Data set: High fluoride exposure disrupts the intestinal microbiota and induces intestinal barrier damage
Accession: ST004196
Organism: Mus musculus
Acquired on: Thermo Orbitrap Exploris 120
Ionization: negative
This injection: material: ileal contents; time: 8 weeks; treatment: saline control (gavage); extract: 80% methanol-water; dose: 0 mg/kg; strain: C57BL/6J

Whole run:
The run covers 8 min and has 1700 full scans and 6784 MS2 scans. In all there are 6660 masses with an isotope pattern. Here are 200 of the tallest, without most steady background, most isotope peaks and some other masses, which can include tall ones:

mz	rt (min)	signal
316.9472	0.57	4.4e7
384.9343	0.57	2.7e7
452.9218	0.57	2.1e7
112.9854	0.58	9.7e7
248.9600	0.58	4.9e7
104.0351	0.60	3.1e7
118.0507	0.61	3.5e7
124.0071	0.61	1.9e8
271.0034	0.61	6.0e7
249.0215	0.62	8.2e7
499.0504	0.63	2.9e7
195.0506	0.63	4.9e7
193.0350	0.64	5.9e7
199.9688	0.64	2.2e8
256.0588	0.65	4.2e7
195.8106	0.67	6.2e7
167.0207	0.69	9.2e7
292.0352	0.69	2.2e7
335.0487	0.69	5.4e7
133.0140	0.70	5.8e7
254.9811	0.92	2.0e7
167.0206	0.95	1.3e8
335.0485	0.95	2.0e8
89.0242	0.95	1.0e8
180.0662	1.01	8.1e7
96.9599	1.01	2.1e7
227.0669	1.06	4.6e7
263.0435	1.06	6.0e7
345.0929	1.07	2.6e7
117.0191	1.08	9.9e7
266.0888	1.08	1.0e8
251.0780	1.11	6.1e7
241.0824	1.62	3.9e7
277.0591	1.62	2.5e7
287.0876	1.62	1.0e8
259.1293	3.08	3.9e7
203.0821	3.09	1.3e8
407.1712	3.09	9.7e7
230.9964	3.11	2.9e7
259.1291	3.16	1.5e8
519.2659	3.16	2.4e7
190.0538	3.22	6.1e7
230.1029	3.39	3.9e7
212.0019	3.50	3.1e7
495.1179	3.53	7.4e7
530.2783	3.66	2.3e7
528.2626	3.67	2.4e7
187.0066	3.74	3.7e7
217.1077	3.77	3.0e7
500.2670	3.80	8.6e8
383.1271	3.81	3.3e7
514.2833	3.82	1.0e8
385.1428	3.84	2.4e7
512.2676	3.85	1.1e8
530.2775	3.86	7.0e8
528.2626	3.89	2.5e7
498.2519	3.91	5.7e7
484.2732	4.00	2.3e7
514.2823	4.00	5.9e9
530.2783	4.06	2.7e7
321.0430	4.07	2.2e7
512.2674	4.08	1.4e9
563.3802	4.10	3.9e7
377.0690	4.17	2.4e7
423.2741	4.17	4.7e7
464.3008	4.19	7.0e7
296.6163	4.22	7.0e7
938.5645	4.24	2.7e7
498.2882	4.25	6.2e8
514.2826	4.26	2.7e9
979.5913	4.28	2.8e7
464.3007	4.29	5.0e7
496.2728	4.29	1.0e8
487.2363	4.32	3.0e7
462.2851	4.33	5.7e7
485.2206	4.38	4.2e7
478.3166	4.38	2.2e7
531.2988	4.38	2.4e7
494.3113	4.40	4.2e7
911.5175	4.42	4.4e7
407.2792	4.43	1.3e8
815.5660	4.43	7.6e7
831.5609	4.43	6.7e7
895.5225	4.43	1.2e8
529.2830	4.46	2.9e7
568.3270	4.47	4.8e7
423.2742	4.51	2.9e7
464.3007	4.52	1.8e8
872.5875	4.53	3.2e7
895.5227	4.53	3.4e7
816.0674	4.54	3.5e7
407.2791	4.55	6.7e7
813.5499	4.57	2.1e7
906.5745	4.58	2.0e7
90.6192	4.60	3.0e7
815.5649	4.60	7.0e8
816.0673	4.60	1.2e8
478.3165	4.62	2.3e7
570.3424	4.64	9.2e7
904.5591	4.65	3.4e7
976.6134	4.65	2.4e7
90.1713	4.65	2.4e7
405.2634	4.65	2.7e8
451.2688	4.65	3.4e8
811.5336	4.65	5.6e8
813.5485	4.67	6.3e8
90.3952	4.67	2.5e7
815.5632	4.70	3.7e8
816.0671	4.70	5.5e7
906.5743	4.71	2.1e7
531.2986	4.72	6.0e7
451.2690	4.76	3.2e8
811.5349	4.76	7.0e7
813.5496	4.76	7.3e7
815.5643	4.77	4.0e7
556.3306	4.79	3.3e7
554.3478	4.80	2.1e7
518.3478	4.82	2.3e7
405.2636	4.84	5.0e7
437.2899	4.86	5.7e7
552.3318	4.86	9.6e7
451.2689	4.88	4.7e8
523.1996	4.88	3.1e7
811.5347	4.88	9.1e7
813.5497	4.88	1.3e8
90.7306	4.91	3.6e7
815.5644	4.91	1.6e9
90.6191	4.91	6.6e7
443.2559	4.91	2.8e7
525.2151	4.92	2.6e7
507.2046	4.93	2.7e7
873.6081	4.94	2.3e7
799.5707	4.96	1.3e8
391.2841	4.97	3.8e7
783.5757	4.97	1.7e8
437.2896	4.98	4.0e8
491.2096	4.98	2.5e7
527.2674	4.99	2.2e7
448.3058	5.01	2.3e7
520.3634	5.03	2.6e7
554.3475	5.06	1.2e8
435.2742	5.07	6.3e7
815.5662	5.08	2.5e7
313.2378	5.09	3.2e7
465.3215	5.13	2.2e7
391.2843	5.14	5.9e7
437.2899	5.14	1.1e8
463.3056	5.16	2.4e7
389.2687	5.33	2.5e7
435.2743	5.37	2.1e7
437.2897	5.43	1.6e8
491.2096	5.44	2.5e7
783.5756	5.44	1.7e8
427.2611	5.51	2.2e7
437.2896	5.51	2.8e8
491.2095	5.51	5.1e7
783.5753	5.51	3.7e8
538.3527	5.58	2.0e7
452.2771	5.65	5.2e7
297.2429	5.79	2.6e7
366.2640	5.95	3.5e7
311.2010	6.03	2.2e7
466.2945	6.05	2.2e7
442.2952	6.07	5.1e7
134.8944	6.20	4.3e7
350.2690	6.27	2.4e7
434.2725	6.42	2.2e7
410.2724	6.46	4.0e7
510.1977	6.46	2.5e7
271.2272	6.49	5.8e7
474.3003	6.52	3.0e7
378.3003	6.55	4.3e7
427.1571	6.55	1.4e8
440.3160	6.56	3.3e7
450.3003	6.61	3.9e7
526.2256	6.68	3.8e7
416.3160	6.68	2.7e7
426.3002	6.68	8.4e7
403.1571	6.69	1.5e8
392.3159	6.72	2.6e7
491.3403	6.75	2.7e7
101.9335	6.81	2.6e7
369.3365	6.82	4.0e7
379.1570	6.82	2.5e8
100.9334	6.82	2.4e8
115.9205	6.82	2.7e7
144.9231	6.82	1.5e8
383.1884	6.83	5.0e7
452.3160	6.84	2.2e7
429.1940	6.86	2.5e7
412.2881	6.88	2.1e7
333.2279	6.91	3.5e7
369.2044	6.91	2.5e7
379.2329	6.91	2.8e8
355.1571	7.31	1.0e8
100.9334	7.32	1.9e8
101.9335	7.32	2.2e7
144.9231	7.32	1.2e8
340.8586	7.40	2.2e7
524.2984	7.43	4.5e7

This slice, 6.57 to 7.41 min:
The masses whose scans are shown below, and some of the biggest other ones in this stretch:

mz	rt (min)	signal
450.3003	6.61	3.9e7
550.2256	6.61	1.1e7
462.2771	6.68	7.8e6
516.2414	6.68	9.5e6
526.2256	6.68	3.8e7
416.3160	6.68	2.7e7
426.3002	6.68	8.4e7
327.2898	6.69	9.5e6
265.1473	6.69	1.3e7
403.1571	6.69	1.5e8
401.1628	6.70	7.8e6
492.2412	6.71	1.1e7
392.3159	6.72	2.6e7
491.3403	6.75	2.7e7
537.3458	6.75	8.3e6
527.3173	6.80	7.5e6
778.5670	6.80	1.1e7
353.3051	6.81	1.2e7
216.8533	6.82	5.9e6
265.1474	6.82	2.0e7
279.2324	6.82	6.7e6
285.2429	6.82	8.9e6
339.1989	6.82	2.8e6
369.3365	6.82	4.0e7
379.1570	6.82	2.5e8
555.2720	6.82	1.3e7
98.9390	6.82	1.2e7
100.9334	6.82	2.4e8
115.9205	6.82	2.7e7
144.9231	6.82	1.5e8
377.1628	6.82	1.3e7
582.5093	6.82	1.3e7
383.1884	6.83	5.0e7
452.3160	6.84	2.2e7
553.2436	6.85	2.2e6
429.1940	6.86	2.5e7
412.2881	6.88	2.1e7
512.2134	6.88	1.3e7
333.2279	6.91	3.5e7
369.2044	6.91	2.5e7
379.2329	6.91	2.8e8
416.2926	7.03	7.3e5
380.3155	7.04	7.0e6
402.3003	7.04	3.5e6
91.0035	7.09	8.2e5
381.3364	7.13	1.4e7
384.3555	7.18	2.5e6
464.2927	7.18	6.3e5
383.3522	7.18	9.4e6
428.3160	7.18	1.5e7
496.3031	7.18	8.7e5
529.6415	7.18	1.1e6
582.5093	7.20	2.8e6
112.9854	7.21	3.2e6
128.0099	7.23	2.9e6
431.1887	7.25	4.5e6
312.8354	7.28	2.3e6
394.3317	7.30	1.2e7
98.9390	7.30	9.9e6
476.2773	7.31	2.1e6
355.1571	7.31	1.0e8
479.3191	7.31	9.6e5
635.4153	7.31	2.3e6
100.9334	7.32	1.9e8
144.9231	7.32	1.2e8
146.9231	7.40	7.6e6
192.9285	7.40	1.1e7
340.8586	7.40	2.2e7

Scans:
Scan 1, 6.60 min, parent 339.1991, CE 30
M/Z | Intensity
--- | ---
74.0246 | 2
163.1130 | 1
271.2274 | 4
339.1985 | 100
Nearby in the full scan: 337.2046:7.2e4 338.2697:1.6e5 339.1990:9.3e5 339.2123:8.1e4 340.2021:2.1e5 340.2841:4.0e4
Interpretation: Best ion formula, uncertain: C19H31O3S-. This scan alone may not settle the call.

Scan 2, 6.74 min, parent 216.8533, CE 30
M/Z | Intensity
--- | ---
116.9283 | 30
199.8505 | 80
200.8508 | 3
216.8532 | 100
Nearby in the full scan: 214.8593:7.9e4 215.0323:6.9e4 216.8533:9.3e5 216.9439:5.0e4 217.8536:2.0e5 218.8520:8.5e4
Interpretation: Reads as inorganic or metal-containing ion.

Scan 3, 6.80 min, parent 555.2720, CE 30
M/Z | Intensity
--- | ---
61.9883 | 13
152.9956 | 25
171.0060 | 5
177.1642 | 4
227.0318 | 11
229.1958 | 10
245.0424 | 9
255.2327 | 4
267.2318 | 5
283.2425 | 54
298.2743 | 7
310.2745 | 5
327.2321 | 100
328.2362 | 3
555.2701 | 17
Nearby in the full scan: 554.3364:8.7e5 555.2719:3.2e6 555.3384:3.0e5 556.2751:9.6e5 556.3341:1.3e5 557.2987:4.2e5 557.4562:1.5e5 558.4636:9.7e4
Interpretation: lysophosphatidylglycerol; LPG 22:6; C28H45O9P; [M-H]-.
Assigned peaks: 152.9956 C3H6O5P-; 171.0060 C3H8O6P-; 227.0318 C6H12O7P-; 229.1958 C17H25-; 245.0424 C6H14O8P-; 255.2327 C16H31O2-; 267.2318 C17H31O2-; 283.2425 C21H31-; 327.2321 C22H31O2-; 555.2701 C28H44O9P- precursor

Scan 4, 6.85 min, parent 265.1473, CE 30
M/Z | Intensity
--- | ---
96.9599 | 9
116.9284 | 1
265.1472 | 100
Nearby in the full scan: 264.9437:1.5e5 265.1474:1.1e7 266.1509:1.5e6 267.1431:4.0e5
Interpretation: Dodecyl sulfate, CCCCCCCCCCCCOS(=O)(=O)O or a close isomer (C12H26O4S, [M-H]-). Class: Organic sulfuric acids and derivatives.
Assigned peaks: 96.9599 HO4S-; 265.1472 C12H25O4S- precursor

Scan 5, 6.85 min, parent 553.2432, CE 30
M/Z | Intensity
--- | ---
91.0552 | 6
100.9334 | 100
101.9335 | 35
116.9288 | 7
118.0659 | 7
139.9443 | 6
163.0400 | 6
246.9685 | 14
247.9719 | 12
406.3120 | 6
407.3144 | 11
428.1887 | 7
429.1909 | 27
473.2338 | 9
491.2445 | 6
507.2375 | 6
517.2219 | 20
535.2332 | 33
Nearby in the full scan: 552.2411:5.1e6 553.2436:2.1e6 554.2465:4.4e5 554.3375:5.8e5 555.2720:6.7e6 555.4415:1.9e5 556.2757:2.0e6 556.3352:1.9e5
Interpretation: Mass differences fit H2O to 535.2332, 2 H2O to 517.2219.

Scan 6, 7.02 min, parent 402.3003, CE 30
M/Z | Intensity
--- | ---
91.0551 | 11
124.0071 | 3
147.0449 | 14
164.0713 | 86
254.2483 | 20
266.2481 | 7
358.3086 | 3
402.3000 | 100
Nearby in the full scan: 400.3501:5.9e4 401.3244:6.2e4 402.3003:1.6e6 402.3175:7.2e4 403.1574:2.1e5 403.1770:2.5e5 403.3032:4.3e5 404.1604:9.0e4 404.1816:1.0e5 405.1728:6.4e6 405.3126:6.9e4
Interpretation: Phe-C16:0, CCCCCCCCCCCCCCCC(=O)NC(Cc1ccccc1)C(=O)O or a close isomer (C25H41NO3, [M-H]-). Class: Carboxylic acids and derivatives.
Assigned peaks: 91.0551 C7H7-; 147.0449 C9H7O2-; 164.0713 C9H10NO2-; 254.2483 C16H32NO-; 266.2481 C17H32NO-; 402.3000 C25H40NO3- precursor

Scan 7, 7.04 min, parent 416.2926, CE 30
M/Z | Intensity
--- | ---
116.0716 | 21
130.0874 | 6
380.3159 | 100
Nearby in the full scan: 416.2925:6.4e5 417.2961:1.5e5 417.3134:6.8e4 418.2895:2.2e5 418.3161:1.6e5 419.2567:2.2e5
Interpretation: Probably FA 18:1 amide of valine, C23H43NO3, as [M+Cl]-.
Assigned peaks: 116.0716 C5H10NO2-; 130.0874 C6H12NO2-; 380.3159 C23H42NO3- loss of HCl

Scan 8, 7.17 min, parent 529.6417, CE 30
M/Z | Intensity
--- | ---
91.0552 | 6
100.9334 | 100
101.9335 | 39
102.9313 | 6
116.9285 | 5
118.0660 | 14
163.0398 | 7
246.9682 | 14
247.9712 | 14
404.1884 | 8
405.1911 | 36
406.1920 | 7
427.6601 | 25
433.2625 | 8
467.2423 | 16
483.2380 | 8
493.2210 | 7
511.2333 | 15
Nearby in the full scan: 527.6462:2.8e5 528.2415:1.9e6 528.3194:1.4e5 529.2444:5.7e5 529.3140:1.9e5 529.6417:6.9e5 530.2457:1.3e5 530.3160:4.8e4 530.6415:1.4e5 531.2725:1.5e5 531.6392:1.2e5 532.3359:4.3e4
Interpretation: Unassigned. The spectrum may be mixed.

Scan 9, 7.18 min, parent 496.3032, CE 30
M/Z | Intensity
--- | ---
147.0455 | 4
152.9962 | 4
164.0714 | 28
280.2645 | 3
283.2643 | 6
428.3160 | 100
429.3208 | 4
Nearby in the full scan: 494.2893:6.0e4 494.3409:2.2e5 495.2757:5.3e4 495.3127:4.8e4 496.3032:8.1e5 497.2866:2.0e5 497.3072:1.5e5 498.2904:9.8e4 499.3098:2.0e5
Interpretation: A weak lead: FA 18:1 amide of phenylalanine, C27H43NO3, [M-H+HCOONa]-. This ion alone may not settle the call.
Assigned peaks: 164.0714 C9H10NO2-; 283.2643 C18H35O2-; 428.3160 C27H42NO3- loss of CHNaO2

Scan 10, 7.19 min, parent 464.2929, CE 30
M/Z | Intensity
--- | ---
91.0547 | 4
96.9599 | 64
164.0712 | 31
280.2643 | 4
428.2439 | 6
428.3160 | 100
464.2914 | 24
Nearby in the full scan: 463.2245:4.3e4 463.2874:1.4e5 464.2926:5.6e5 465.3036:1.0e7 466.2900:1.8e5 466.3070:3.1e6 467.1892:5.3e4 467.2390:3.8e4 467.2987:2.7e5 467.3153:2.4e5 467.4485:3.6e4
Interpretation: A weak lead: FA 18:1 amide of phenylalanine, C27H43NO3, [M+Cl]-.
Assigned peaks: 164.0712 C9H10NO2-; 280.2643 C18H34NO-; 428.3160 C27H42NO3- loss of HCl; 464.2914 C27H43ClNO3- precursor

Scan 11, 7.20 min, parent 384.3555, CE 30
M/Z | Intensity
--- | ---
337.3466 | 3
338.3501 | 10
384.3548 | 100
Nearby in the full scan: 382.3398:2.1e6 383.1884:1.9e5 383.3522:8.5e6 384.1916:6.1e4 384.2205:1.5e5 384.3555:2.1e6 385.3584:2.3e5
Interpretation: The ion is C24H47O3-. What was isolated is the M+1 isotope of that ion.

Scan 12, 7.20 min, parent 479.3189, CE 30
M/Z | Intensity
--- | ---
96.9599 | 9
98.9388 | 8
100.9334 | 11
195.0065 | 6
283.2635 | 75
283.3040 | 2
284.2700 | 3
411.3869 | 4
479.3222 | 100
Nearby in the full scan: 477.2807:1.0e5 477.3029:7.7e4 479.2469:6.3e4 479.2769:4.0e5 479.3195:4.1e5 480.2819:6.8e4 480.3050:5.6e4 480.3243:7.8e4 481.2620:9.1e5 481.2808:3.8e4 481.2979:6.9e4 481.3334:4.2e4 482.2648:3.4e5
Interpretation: Candidate ion formulas, none certain: C28H47O4S-, score 0.34. The spectrum may be mixed.

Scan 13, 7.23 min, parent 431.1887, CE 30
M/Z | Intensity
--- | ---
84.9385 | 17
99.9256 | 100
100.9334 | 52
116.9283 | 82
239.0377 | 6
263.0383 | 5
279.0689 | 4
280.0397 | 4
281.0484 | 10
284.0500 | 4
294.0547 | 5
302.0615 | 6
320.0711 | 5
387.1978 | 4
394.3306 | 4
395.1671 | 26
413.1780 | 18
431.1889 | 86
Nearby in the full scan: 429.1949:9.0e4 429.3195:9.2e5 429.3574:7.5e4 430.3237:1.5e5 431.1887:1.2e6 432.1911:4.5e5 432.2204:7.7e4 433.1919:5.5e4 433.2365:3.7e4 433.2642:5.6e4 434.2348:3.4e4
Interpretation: Mass differences fit H2O to 413.1780, 2 H2O to 395.1671.

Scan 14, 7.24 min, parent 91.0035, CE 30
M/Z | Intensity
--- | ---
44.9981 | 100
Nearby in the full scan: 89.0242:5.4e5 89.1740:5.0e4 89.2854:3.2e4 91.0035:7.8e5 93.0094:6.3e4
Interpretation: The ion is C2H3O4-. This scan alone may not settle the call.
Assigned peaks: 44.9981 CHO2- loss of CH2O2

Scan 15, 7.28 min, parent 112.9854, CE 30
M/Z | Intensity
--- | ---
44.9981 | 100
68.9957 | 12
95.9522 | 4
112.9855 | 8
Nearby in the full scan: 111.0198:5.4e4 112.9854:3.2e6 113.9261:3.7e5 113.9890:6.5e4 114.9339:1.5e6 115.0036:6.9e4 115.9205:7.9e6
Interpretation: Best ion formula, uncertain: C2F3O2-. Some main peaks are unassigned, so the spectrum may be mixed.

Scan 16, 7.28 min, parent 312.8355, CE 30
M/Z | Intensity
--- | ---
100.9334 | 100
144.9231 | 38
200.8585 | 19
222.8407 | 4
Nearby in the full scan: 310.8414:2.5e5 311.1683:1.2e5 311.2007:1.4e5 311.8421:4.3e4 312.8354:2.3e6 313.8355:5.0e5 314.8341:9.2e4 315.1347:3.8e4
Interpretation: Reads as inorganic or metal-containing ion.

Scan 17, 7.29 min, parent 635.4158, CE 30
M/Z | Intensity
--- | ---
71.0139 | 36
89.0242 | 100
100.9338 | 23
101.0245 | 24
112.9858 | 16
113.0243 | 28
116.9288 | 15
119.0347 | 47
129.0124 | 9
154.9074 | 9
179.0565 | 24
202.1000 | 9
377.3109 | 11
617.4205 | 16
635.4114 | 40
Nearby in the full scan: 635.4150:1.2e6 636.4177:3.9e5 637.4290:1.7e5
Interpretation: Best ion formula, uncertain: C36H59O9-.
Assigned peaks: 71.0139 C3H3O2-; 89.0242 C3H5O3-; 101.0245 C4H5O3-; 113.0243 C5H5O3-; 119.0347 C4H7O4-; 179.0565 C6H11O6-; 635.4114 C36H59O9- precursor

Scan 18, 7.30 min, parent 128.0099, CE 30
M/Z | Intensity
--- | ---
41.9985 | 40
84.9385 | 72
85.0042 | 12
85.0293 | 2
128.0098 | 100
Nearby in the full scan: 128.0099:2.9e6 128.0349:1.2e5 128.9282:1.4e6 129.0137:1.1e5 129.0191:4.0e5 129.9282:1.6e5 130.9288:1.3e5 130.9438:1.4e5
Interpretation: The ion is C3H2N3O3-.

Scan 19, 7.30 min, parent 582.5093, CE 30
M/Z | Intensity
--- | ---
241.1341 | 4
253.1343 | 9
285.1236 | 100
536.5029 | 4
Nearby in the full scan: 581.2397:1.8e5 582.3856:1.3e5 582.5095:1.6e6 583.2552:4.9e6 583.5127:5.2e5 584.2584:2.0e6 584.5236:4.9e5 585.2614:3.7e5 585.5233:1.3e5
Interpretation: The ion is C35H68NO5-. Some main peaks are unassigned, so the spectrum may be mixed. The spectrum may be mixed.

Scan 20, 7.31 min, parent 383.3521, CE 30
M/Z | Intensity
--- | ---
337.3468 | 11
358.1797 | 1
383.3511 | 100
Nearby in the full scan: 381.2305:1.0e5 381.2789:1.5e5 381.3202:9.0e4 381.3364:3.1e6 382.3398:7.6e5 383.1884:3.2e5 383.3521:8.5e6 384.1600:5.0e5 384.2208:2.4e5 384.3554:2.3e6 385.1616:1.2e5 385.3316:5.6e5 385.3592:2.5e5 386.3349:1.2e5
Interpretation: The ion is C24H47O3-. Class: Fatty Acyls. This scan alone may not settle the call.
Assigned peaks: 337.3468 C23H45O- loss of CH2O2; 383.3511 C24H47O3- precursor

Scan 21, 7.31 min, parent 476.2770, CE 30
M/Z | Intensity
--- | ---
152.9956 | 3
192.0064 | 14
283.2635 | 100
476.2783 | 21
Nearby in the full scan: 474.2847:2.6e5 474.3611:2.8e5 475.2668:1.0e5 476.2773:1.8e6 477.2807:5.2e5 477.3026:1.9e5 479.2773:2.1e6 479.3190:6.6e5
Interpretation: Best ion formula, uncertain: C23H43NO7P-. This scan alone may not settle the call.
Assigned peaks: 192.0064 C5H7NO5P-; 283.2635 C18H35O2-; 476.2783 C23H43NO7P- precursor

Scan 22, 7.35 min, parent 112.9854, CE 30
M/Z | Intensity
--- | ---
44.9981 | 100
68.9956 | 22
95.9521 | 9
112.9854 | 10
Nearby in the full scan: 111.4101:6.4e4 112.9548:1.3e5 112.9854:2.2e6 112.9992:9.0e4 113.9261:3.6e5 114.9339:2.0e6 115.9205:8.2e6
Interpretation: Best ion formula, uncertain: C2F3O2-. Some main peaks are unassigned, so the spectrum may be mixed.

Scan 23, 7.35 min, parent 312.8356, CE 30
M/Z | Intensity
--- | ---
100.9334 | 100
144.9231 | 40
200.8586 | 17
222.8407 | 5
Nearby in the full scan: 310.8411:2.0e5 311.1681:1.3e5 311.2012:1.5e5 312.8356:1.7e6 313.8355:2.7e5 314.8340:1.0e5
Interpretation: Reads as inorganic or metal-containing ion.

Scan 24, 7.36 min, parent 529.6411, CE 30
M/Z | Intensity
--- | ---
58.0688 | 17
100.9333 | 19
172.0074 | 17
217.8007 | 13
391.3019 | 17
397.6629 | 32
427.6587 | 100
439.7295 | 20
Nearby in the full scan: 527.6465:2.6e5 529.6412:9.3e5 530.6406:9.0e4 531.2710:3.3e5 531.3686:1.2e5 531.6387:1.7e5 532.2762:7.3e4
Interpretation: Reads as inorganic or metal-containing ion.

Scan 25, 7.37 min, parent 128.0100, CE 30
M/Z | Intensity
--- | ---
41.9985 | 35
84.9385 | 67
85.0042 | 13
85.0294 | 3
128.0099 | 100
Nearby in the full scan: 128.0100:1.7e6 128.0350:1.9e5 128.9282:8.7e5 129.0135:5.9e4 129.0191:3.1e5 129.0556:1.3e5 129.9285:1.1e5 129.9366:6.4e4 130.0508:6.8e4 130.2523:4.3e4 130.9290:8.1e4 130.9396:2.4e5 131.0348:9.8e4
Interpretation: The ion is C3H2N3O3-.

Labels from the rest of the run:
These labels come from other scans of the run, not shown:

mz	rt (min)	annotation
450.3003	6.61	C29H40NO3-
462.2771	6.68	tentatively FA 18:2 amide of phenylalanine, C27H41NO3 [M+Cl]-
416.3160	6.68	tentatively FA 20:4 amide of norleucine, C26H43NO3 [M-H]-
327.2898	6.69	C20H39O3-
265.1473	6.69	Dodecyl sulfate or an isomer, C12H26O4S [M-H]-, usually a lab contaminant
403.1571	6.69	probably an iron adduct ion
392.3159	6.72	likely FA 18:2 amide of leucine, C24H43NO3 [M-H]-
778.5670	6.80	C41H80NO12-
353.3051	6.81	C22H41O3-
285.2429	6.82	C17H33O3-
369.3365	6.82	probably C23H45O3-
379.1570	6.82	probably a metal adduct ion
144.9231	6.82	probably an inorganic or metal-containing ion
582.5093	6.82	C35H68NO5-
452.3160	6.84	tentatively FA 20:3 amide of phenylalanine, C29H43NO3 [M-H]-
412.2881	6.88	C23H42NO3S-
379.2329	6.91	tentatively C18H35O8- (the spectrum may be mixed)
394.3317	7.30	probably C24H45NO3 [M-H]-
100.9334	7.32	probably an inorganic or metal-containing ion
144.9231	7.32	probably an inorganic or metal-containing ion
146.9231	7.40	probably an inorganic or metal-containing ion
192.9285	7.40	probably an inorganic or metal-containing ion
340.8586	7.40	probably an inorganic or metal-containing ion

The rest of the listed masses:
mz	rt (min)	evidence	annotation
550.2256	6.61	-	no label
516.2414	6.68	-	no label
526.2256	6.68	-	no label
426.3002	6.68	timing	probably [M-H]- of the molecule that gives 462.2771 (tentatively FA 18:2 amide of phenylalanine)
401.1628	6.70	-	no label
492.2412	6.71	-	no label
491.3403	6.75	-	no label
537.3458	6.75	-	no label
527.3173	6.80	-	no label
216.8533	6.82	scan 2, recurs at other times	probably an inorganic or metal-containing ion (perhaps background, or a peak's tail)
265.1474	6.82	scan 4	Dodecyl sulfate or an isomer, C12H26O4S [M-H]-, usually a lab contaminant
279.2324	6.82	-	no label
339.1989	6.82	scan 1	tentatively C19H31O3S-
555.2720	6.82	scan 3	LPG 22:6, C28H45O9P [M-H]-
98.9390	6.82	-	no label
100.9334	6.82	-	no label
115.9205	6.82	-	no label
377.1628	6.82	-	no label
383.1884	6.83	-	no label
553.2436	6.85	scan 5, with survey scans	probably an isotope peak of 552.2412
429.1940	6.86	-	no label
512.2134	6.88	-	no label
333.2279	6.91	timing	probably [M-H]- of the molecule that gives 379.2329 (tentatively C17H34O6)
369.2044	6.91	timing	probably [M+Cl]- of the molecule that gives 379.2329 (tentatively C17H34O6)
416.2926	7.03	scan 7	likely FA 18:1 amide of valine, C23H43NO3 [M+Cl]-
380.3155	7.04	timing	probably [M-H]- of the molecule that gives 416.2926 (likely FA 18:1 amide of valine)
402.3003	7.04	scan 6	Phe-C16:0 or an isomer, C25H41NO3 [M-H]-
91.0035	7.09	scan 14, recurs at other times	probably C2H3O4- (perhaps background, or a peak's tail)
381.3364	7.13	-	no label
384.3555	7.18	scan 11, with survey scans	probably an isotope peak of 383.3522
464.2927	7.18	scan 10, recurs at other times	tentatively FA 18:1 amide of phenylalanine, C27H43NO3 [M+Cl]- (perhaps background, or a peak's tail)
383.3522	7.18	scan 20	probably C24H47O3-
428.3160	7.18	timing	probably [M-H]- of the molecule that gives 496.3031 (tentatively FA 18:1 amide of phenylalanine)
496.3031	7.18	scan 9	tentatively FA 18:1 amide of phenylalanine, C27H43NO3 [M-H+HCOONa]-
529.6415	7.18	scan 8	no label
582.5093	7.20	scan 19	probably C35H68NO5- (the spectrum may be mixed)
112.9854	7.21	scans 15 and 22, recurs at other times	tentatively C2F3O2- (the spectrum may be mixed) (perhaps background, or a peak's tail)
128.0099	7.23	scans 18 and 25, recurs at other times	probably C3H2N3O3- (perhaps background, or a peak's tail)
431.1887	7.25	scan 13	no label
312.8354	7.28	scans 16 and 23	probably an inorganic or metal-containing ion
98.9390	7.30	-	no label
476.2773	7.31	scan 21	tentatively C23H43NO7P-
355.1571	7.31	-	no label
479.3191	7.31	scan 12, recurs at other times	no label (perhaps background, or a peak's tail)
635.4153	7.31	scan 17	tentatively C36H59O9-

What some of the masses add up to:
- At 6.68 min, 2 masses probably come from one molecule, tentatively FA 18:2 amide of phenylalanine (C27H41NO3): 462.2771 [M+Cl]- and 426.3002 [M-H]-.
- At 6.91 min, 3 masses probably come from one molecule, C17H34O6: 379.2329 [M+HCOO]-, 333.2279 [M-H]- and 369.2044 [M+Cl]-.
- At 7.03 min, 2 masses probably come from one molecule, likely FA 18:1 amide of valine (C23H43NO3): 416.2926 [M+Cl]- and 380.3155 [M-H]-.
- At 7.18 min, 2 masses probably come from one molecule, tentatively FA 18:1 amide of phenylalanine (C27H43NO3): 496.3031 [M-H+HCOONa]- and 428.3160 [M-H]-.